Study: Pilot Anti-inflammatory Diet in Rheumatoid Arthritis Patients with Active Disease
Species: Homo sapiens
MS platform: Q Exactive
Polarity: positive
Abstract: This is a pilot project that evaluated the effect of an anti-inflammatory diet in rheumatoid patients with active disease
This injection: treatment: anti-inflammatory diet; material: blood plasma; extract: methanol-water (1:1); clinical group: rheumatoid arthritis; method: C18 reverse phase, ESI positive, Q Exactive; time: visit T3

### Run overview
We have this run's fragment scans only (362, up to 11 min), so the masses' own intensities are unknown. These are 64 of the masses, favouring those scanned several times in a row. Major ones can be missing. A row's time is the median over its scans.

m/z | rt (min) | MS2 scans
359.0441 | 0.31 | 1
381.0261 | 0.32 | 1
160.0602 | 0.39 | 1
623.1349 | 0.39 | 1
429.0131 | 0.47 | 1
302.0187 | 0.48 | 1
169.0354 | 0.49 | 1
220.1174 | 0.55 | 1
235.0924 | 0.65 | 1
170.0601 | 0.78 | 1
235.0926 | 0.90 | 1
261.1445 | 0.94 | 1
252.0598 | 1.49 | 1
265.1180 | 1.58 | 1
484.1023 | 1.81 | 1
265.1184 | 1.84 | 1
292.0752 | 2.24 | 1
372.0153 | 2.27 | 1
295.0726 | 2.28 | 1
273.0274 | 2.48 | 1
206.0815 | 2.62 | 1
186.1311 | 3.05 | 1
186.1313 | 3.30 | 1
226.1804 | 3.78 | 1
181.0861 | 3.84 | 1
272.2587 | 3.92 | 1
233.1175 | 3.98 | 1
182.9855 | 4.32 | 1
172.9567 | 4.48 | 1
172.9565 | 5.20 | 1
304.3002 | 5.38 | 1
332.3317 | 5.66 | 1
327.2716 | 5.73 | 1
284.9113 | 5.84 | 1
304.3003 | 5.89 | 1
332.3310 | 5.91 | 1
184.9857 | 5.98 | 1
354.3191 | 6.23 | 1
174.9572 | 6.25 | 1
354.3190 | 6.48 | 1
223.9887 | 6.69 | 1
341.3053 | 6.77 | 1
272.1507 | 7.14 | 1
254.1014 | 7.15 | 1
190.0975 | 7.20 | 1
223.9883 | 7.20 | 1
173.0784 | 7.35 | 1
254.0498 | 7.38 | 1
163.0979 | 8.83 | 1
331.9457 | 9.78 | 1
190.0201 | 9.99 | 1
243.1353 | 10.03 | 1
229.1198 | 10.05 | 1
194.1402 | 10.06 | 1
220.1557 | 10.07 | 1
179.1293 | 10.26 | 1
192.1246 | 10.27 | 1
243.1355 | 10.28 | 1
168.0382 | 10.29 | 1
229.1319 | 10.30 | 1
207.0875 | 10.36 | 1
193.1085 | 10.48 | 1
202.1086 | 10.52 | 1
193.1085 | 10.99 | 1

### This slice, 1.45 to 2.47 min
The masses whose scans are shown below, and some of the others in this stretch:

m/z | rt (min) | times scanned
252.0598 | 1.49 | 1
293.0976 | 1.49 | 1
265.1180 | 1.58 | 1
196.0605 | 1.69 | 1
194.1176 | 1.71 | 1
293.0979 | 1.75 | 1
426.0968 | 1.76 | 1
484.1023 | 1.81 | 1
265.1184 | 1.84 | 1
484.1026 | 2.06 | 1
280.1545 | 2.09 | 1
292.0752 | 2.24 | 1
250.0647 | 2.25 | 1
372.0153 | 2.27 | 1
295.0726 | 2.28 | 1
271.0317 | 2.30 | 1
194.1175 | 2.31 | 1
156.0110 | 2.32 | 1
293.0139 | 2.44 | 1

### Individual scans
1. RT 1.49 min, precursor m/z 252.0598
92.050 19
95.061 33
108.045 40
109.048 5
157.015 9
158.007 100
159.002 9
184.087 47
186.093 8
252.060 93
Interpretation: By mass alone: 108.045 C6H6NO+, 95.061 C5H7N2+.

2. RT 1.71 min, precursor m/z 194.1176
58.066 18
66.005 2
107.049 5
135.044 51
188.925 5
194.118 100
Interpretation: [M]+ of C11H16NO2; best candidate, uncertain: (4-carboxyphenyl)methyl-trimethylazanium, C[N+](C)(C)Cc1ccc(C(=O)O)cc1. (p = 0.58).
Peak assignments: 58.066: C3H8N+ | 107.049: C7H7O+ (loss of C4H9NO) | 135.044: C8H7O2+ (loss of C3H9N) | 194.118: C11H16NO2+ precursor
Chance of each structure for C11H16NO2 [M]+: (4-carboxyphenyl)methyl-trimethylazanium, C[N+](C)(C)Cc1ccc(C(=O)O)cc1 (58%) | (3-carboxyphenyl)methyl-trimethylazanium, C[N+](C)(C)Cc1cccc(C(=O)O)c1 (6%) | other (36%)

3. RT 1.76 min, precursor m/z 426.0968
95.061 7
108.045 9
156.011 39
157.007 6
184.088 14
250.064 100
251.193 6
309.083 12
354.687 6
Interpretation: Likely formula C17H19N3O8S ([M+H]+, ion C17H20N3O8S+). (p = 0.73).
Peak assignments: 95.061: C5H7N2+ | 108.045: C6H6NO+ | 156.011: C6H6NO2S+ | 157.007: C5H5N2O2S+ | 184.088: C11H10N3+ | 250.064: C11H12N3O2S+
Chance of each structure for C17H19N3O8S [M+H]+: Nc1ccc(S(=O)(=O)N(c2ccccn2)C2OC(C(=O)O)C(O)C(O)C2O)cc1 (47%) | O=C(O)C1OC(Nc2ccc(S(=O)(=O)Nc3ccccn3)cc2)C(O)C(O)C1O (6%) | other (47%)

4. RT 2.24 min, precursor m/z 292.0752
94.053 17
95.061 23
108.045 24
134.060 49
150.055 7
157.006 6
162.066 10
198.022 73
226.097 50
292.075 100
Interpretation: [M+H]+ of C13H13N3O3S, probably CC(=O)Nc1ccc(S(=O)(=O)Nc2ccccn2)cc1. (p = 0.82). Likely class: Benzene and substituted derivatives.
Peak assignments: 94.053: C5H6N2+• | 95.061: C5H7N2+ | 108.045: C6H6NO+ | 134.060: C8H8NO+ | 150.055: C8H8NO2+ | 157.006: C5H5N2O2S+ | 162.066: C8H8N3O+ | 198.022: C8H8NO3S+ (loss of C5H6N2) | 226.097: C13H12N3O+ (loss of H2O2S) | 292.075: C13H14N3O3S+ precursor
Chance of each structure for C13H13N3O3S [M+H]+: CC(=O)Nc1ccc(S(=O)(=O)Nc2ccccn2)cc1 (82%) | other (18%)

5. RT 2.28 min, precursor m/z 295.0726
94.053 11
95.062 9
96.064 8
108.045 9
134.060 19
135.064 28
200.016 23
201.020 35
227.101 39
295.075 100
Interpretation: By mass alone: 108.045 C6H6NO+.

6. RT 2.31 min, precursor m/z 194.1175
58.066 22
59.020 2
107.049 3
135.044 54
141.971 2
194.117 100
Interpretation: [M]+ of C11H16NO2; best candidate, uncertain: (4-carboxyphenyl)methyl-trimethylazanium, C[N+](C)(C)Cc1ccc(C(=O)O)cc1. (p = 0.58).
Peak assignments: 58.066: C3H8N+ | 107.049: C7H7O+ (loss of C4H9NO) | 135.044: C8H7O2+ (loss of C3H9N) | 194.117: C11H16NO2+ precursor
Chance of each structure for C11H16NO2 [M]+: (4-carboxyphenyl)methyl-trimethylazanium, C[N+](C)(C)Cc1ccc(C(=O)O)cc1 (58%) | (3-carboxyphenyl)methyl-trimethylazanium, C[N+](C)(C)Cc1cccc(C(=O)O)c1 (6%) | other (36%)

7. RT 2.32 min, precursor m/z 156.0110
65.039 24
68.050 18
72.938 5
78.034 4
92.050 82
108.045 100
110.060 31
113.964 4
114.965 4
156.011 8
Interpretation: [M+H-H2O]+ of C6H7NO3S, probably Sulfanilic acid, Nc1ccc(S(=O)(=O)O)cc1. (p = 0.86). Likely class: Benzene and substituted derivatives.
Peak assignments: 65.039: C5H5+ (loss of CHNO2S) | 68.050: C4H6N+ (loss of C2O2S) | 78.034: C5H4N+ (loss of CH2O2S) | 92.050: C6H6N+ (loss of O2S) | 108.045: C6H6NO+ (loss of OS) | 156.011: C6H6NO2S+ precursor
Chance of each structure for C6H7NO3S [M+H-H2O]+: Sulfanilic acid, Nc1ccc(S(=O)(=O)O)cc1 (86%) | other (14%)

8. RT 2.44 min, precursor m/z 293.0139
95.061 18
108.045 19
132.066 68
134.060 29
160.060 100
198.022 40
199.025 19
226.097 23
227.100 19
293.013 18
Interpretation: [M+Na]+ of C9H10N4O2S2; best candidate, uncertain: sulfamethizole, Cc1nnc(NS(=O)(=O)c2ccc(N)cc2)s1. This ion alone may not settle the call. (p = 0.63).
Peak assignments: 95.061: C5H7N2+ | 108.045: C6H6NO+ | 134.060: C8H8NO+ | 160.060: C7H9N2NaO+• | 198.022: C9H7N2NaS+• | 293.013: C9H10N4NaO2S2+ precursor

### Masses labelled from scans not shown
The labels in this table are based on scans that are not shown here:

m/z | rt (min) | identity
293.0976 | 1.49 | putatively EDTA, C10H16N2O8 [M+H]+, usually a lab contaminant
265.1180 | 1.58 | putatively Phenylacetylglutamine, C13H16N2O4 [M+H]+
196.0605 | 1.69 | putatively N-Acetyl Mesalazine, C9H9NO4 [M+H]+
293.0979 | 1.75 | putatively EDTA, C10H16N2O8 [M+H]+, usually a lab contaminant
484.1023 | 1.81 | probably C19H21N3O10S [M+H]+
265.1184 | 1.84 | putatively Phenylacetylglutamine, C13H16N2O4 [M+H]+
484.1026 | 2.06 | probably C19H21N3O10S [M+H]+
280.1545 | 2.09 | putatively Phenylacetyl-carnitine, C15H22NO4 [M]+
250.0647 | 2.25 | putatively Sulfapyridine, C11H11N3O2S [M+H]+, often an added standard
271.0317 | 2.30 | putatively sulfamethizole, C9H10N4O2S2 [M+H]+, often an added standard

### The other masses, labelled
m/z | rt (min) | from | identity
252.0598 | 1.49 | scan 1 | not assigned
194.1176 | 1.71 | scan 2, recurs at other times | tentatively (4-carboxyphenyl)methyl-trimethylazanium, C11H16NO2 [M]+, usually a lab contaminant (perhaps background, or a peak's tail)
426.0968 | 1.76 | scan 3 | probably C17H19N3O8S [M+H]+
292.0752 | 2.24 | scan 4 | likely CC(=O)Nc1ccc(S(=O)(=O)Nc2ccccn2)cc1, C13H13N3O3S [M+H]+
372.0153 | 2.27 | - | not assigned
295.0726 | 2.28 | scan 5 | not assigned
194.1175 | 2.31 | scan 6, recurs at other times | tentatively (4-carboxyphenyl)methyl-trimethylazanium, C11H16NO2 [M]+, usually a lab contaminant (perhaps background, or a peak's tail)
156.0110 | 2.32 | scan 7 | likely Sulfanilic acid, C6H7NO3S [M+H-H2O]+, usually a lab contaminant
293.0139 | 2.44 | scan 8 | tentatively sulfamethizole, C9H10N4O2S2 [M+Na]+, often an added standard